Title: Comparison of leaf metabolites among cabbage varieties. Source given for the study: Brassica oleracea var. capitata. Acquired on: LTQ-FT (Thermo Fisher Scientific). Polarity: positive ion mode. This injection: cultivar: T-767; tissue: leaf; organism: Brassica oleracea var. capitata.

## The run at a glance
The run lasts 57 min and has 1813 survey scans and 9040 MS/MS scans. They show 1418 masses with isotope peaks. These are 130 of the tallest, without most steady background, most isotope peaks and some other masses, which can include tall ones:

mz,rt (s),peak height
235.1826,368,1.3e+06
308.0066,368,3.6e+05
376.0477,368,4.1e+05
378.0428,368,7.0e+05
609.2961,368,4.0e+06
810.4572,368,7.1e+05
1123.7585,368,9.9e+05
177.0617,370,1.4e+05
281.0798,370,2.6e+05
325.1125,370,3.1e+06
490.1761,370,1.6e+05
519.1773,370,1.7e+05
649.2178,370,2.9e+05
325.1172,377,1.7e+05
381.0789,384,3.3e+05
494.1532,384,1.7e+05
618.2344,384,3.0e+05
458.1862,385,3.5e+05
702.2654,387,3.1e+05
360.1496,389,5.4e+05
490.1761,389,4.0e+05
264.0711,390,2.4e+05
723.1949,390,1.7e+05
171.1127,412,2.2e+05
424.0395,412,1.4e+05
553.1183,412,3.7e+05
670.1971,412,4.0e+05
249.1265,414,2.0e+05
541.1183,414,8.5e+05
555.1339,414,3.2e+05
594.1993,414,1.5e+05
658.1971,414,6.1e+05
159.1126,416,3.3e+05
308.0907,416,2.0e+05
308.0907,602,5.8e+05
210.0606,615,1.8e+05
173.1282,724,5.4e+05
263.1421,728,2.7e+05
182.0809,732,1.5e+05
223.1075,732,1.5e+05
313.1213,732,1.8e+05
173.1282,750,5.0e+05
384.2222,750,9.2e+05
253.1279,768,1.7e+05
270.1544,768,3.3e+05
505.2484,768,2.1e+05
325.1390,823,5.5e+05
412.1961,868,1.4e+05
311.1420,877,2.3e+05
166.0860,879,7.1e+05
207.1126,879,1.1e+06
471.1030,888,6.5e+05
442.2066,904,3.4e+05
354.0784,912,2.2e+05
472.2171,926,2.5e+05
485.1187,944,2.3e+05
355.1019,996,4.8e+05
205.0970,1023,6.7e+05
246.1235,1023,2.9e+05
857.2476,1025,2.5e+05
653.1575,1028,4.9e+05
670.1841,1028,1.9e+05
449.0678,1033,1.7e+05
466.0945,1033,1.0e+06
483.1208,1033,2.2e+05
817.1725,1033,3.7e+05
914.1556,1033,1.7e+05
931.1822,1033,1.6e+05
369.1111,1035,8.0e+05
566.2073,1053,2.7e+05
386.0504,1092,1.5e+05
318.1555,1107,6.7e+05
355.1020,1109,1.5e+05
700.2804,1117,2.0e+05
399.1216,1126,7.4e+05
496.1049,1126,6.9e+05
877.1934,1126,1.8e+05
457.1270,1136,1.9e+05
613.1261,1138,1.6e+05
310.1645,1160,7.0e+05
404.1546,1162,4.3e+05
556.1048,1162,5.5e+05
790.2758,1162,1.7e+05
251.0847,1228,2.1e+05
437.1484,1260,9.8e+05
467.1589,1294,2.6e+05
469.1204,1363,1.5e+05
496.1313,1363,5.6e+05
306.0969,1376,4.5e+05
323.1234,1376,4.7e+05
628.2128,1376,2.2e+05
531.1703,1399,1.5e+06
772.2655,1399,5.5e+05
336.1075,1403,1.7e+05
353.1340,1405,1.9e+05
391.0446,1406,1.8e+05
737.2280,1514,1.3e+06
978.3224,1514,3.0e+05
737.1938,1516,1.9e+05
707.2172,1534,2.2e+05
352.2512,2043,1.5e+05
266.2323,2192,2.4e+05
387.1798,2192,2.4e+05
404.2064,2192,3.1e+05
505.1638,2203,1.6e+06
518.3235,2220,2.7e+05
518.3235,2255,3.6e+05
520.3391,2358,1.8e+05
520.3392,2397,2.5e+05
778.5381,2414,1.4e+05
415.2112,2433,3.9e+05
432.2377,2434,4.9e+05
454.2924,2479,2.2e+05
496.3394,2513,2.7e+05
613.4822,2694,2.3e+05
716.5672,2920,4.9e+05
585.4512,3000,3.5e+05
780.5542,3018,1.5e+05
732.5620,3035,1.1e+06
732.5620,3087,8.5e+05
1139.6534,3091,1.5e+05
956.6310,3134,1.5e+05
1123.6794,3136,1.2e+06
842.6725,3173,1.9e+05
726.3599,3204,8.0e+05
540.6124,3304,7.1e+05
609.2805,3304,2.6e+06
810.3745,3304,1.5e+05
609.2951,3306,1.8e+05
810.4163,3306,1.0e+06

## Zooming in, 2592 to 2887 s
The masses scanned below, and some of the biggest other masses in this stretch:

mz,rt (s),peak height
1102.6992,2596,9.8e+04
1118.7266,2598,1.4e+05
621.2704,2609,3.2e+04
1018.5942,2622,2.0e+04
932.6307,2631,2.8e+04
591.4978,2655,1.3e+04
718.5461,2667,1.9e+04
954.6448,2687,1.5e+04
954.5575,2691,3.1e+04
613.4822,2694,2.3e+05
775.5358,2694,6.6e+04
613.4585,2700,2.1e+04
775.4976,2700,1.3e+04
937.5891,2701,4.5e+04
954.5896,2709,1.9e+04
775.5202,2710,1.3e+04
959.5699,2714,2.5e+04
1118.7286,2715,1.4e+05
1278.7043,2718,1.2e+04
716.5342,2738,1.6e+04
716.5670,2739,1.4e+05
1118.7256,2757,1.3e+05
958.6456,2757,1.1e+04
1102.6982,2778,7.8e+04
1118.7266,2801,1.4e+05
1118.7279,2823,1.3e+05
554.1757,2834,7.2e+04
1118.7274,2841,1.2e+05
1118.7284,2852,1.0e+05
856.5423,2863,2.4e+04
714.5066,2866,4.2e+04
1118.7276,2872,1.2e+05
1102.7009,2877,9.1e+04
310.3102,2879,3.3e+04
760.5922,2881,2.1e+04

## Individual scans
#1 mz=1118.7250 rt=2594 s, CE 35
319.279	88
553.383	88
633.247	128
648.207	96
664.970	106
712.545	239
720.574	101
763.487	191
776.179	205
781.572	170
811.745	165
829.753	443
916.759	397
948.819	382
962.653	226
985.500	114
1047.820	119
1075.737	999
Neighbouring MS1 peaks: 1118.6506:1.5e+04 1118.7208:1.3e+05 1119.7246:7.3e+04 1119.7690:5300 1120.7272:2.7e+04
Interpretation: Ion formula probably C60H96N9O11+. This ion alone may not settle the call.

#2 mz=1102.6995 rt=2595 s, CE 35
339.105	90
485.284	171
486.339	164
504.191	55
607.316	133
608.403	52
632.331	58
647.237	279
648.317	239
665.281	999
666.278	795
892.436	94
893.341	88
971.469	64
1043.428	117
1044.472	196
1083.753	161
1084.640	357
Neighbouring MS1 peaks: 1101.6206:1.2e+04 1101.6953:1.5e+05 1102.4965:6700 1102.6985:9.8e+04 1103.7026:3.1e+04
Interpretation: Tentatively Aureobasidin A, CCC(C)C1NC(=O)C2CCCN2C(=O)C(Cc2ccccc2)N(C)C(=O)C(Cc2ccccc2)NC(=O)C(C(C)C)N(C)C(=O)C(C(C)CC)OC(=O)C(C(C)(C)O)N(C)C(=O)C(CC(C)C)NC(=O)C(C(C)C)N(C)C1=O or a related isomer (C60H92N8O11, [M+H]+). What was isolated is the M+1 isotope of that ion.

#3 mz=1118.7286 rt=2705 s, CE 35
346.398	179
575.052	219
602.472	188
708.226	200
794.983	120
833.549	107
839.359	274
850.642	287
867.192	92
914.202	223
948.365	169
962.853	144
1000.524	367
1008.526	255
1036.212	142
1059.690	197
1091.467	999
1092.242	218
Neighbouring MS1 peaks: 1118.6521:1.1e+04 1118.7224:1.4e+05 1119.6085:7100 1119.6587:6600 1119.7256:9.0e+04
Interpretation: Ion formula probably C60H96N9O11+. This ion alone may not settle the call. Much of the strong signal is not assigned to this ion.

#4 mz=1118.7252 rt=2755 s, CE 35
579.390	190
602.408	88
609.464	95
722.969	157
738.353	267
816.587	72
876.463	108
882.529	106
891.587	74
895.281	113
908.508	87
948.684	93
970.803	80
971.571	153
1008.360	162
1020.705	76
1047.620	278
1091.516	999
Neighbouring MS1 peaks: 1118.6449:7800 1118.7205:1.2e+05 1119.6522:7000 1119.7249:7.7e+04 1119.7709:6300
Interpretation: Ion formula probably C60H96N9O11+. This ion alone may not settle the call. Much of the strong signal is not assigned to this ion.

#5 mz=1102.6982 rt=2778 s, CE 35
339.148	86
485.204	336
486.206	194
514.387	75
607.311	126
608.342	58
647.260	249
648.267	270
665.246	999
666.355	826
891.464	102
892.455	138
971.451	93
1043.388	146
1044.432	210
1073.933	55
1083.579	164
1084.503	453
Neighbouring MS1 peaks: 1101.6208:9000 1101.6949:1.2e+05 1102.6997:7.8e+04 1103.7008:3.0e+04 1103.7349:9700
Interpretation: Tentatively Aureobasidin A, CCC(C)C1NC(=O)C2CCCN2C(=O)C(Cc2ccccc2)N(C)C(=O)C(Cc2ccccc2)NC(=O)C(C(C)C)N(C)C(=O)C(C(C)CC)OC(=O)C(C(C)(C)O)N(C)C(=O)C(CC(C)C)NC(=O)C(C(C)C)N(C)C1=O or a related isomer (C60H92N8O11, [M+H]+). What was isolated is the M+1 isotope of that ion.

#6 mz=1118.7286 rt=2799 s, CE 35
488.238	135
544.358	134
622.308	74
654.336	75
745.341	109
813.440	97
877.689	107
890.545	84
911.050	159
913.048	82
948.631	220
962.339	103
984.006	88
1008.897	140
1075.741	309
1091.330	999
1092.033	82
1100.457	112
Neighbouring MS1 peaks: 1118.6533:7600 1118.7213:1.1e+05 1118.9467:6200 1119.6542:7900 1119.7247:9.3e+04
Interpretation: Ion formula probably C60H96N9O11+. This ion alone may not settle the call. Much of the strong signal is not assigned to this ion.

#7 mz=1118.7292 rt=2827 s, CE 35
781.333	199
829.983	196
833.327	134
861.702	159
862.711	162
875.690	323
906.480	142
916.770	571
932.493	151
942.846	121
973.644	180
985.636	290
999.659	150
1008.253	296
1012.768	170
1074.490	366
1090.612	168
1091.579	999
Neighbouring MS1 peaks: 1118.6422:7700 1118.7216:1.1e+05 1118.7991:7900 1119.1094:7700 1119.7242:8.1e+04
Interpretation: The ion is C60H96N9O11+. This ion alone may not settle the call. Much of the strong signal is not assigned to this ion.

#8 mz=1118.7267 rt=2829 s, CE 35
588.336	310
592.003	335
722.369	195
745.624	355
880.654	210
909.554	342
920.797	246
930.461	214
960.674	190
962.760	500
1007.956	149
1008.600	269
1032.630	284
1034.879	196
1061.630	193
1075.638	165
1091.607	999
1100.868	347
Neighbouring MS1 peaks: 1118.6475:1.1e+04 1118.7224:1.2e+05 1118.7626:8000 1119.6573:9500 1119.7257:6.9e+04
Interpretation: The ion is C60H96N9O11+. This ion alone may not settle the call. Much of the strong signal is not assigned to this ion.

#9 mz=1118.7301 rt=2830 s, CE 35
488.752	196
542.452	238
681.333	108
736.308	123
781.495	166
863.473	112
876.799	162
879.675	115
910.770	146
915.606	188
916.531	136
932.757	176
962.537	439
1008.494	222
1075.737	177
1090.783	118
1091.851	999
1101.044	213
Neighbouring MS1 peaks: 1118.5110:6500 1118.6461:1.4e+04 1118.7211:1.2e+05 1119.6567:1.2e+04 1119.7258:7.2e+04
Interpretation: Ion formula probably C60H96N9O11+. This ion alone may not settle the call. Much of the strong signal is not assigned to this ion.

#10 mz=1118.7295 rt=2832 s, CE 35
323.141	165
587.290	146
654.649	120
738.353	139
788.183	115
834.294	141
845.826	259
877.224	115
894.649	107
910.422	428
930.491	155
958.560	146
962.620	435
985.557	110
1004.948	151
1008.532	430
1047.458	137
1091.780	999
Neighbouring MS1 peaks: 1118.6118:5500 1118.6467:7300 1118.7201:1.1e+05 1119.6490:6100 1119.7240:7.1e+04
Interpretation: Ion formula probably C60H96N9O11+. This ion alone may not settle the call. Much of the strong signal is not assigned to this ion.

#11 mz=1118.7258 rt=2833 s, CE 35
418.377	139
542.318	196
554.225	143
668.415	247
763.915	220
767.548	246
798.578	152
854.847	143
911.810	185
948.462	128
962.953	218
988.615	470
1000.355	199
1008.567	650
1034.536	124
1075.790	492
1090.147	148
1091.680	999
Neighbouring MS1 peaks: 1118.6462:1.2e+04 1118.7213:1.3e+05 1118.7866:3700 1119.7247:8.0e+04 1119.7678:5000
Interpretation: Ion formula probably C60H96N9O11+. This ion alone may not settle the call. Much of the strong signal is not assigned to this ion.

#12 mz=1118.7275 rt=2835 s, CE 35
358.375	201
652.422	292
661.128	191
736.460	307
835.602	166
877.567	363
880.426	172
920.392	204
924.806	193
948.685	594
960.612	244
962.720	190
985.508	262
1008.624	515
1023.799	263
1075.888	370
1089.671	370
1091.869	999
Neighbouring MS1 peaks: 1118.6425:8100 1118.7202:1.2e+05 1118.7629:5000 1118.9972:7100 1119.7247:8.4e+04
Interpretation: Ion formula probably C60H96N9O11+. This ion alone may not settle the call. Much of the strong signal is not assigned to this ion.

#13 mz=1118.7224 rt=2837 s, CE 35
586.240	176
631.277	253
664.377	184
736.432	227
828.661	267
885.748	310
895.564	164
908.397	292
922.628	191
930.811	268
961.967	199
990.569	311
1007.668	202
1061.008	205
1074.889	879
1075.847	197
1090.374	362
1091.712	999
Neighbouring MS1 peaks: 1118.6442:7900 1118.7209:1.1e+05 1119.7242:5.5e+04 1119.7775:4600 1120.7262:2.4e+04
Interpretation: Ion formula probably C60H96N9O11+. This ion alone may not settle the call. Much of the strong signal is not assigned to this ion.

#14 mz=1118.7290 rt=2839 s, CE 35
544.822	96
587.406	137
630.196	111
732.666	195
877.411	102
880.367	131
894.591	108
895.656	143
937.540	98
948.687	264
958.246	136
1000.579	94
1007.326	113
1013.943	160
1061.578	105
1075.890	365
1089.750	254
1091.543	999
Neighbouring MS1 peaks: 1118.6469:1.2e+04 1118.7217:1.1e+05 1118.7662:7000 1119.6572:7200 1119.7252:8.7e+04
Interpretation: Ion formula probably C60H96N9O11+. This ion alone may not settle the call. Much of the strong signal is not assigned to this ion.

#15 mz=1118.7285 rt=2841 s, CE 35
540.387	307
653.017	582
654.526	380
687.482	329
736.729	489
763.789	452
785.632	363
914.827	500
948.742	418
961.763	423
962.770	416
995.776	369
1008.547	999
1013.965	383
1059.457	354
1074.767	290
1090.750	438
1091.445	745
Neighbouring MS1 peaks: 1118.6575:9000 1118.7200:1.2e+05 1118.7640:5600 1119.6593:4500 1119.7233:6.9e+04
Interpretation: Ion formula probably C60H96N9O11+. This ion alone may not settle the call. Much of the strong signal is not assigned to this ion.

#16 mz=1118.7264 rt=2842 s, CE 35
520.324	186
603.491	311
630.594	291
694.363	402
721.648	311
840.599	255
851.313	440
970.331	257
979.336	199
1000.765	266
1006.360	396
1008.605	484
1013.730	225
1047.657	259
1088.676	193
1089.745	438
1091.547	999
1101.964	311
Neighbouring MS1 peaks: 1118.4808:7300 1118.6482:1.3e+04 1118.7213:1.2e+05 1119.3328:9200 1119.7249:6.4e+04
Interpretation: Ion formula probably C60H96N9O11+. This ion alone may not settle the call.

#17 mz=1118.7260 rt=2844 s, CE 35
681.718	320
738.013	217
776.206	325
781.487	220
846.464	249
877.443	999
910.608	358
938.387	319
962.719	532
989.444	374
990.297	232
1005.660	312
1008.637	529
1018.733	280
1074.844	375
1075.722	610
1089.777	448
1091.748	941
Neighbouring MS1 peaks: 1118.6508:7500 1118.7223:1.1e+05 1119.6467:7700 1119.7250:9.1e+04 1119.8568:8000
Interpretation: Tentatively Aureobasidin A, CCC(C)C1NC(=O)C2CCCN2C(=O)C(Cc2ccccc2)N(C)C(=O)C(Cc2ccccc2)NC(=O)C(C(C)C)N(C)C(=O)C(C(C)CC)OC(=O)C(C(C)(C)O)N(C)C(=O)C(CC(C)C)NC(=O)C(C(C)C)N(C)C1=O or a related isomer (C60H92N8O11, [M+NH4]+). This ion alone may not settle the call.
Assigned peaks:
  877.443: C44H61N8O11+
  1075.722: C59H95N8O10+ (HNCO lost)

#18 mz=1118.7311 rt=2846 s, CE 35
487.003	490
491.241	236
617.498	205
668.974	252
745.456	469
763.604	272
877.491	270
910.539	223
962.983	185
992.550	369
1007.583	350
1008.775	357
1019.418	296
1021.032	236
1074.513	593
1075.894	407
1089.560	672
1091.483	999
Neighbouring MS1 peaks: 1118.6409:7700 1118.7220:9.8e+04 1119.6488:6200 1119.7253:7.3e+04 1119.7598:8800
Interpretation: The ion is C60H96N9O11+. This ion alone may not settle the call. Much of the strong signal is not assigned to this ion.

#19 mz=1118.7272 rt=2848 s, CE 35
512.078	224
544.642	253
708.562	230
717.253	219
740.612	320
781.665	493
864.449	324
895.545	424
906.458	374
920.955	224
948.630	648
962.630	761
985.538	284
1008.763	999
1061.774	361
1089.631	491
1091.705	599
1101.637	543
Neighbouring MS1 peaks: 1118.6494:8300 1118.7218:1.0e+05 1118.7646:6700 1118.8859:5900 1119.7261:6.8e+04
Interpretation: The ion is C60H96N9O11+. This ion alone may not settle the call.

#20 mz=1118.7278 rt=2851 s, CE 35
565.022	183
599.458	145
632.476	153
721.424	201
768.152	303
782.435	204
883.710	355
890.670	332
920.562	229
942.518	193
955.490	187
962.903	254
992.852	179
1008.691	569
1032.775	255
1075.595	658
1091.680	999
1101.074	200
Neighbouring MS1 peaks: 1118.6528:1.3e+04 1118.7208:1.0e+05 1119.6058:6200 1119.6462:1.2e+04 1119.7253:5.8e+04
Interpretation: Ion formula probably C60H96N9O11+. This ion alone may not settle the call. Much of the strong signal is not assigned to this ion.

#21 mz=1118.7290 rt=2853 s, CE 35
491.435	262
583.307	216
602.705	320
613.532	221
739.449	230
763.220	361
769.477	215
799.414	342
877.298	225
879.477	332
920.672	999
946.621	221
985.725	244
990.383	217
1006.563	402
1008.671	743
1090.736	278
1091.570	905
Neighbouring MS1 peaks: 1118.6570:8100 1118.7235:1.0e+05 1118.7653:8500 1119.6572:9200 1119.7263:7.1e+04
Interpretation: Tentatively Aureobasidin A, CCC(C)C1NC(=O)C2CCCN2C(=O)C(Cc2ccccc2)N(C)C(=O)C(Cc2ccccc2)NC(=O)C(C(C)C)N(C)C(=O)C(C(C)CC)OC(=O)C(C(C)(C)O)N(C)C(=O)C(CC(C)C)NC(=O)C(C(C)C)N(C)C1=O or a related isomer (C60H92N8O11, [M+NH4]+). This ion alone may not settle the call.
Assigned peaks:
  799.414: C46H59N2O10+
  985.725: C57H93N8O6+
  1090.736: C59H96N9O10+ (CO lost)

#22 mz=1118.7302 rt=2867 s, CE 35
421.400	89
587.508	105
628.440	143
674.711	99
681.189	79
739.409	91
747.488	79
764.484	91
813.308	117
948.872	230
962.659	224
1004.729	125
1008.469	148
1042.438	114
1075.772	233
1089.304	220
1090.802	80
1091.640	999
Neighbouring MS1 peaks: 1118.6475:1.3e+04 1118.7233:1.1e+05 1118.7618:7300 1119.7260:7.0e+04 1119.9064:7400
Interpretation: Ion formula probably C60H96N9O11+. This ion alone may not settle the call. Much of the strong signal is not assigned to this ion.

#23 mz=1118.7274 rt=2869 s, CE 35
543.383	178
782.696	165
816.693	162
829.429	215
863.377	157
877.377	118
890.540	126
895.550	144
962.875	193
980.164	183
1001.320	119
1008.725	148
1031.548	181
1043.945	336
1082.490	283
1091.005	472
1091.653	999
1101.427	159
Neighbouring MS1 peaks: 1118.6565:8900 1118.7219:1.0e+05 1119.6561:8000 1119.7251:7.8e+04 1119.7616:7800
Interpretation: Ion formula probably C60H96N9O11+. This ion alone may not settle the call. Much of the strong signal is not assigned to this ion.

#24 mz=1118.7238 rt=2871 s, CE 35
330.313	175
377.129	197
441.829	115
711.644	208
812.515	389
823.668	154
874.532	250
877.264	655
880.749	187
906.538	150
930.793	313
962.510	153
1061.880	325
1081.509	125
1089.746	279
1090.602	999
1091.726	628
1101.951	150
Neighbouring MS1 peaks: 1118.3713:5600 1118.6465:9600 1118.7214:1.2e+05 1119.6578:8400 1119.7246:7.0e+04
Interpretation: Ion formula probably C60H96N9O11+. This ion alone may not settle the call. Much of the strong signal is not assigned to this ion.

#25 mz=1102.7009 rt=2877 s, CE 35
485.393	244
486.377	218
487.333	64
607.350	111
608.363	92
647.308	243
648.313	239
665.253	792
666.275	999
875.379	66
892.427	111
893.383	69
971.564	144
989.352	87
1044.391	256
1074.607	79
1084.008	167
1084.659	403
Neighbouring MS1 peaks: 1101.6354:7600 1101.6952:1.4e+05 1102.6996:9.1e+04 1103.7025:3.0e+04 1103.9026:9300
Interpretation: Tentatively Aureobasidin A, CCC(C)C1NC(=O)C2CCCN2C(=O)C(Cc2ccccc2)N(C)C(=O)C(Cc2ccccc2)NC(=O)C(C(C)C)N(C)C(=O)C(C(C)CC)OC(=O)C(C(C)(C)O)N(C)C(=O)C(CC(C)C)NC(=O)C(C(C)C)N(C)C1=O or a related isomer (C60H92N8O11, [M+H]+). What was isolated is the M+1 isotope of that ion.

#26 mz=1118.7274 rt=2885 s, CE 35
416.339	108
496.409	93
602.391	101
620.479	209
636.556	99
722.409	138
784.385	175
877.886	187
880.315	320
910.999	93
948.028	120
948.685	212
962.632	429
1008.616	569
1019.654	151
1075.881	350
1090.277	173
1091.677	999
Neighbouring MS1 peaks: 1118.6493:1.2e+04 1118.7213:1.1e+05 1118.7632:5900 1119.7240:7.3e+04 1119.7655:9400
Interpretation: Ion formula probably C60H96N9O11+. This ion alone may not settle the call. Much of the strong signal is not assigned to this ion.

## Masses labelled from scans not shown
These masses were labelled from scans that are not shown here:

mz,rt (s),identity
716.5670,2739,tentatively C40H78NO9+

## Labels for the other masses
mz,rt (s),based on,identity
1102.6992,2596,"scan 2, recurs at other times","perhaps an isotope peak of C60H93N8O11+ (perhaps background, or a peak's tail)"
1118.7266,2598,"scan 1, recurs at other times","tentatively C60H96N9O11+ (perhaps background, or a peak's tail)"
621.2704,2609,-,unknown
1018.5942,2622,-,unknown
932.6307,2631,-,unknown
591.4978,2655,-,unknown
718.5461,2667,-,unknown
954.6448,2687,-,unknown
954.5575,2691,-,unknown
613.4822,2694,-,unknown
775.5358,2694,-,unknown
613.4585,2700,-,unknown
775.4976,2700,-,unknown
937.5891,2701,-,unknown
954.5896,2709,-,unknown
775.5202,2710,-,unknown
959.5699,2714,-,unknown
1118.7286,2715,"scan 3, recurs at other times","tentatively C60H96N9O11+ (the spectrum may be mixed) (perhaps background, or a peak's tail)"
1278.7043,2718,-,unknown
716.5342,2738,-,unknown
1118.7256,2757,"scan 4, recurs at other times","tentatively C60H96N9O11+ (the spectrum may be mixed) (perhaps background, or a peak's tail)"
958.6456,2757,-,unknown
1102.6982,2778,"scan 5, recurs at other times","perhaps an isotope peak of C60H93N8O11+ (perhaps background, or a peak's tail)"
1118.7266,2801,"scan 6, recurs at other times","tentatively C60H96N9O11+ (the spectrum may be mixed) (perhaps background, or a peak's tail)"
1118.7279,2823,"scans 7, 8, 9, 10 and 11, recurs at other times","probably C60H96N9O11+ (the spectrum may be mixed) (perhaps background, or a peak's tail)"
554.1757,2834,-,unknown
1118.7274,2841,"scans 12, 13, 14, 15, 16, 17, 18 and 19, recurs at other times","tentatively Aureobasidin A or an isomer, C60H92N8O11 [M+NH4]+ (perhaps background, or a peak's tail)"
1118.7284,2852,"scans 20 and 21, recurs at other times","tentatively Aureobasidin A or an isomer, C60H92N8O11 [M+NH4]+ (perhaps background, or a peak's tail)"
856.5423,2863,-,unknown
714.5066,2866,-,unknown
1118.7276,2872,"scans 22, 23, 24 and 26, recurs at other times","tentatively C60H96N9O11+ (the spectrum may be mixed) (perhaps background, or a peak's tail)"
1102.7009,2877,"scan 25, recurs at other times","perhaps an isotope peak of C60H93N8O11+ (perhaps background, or a peak's tail)"
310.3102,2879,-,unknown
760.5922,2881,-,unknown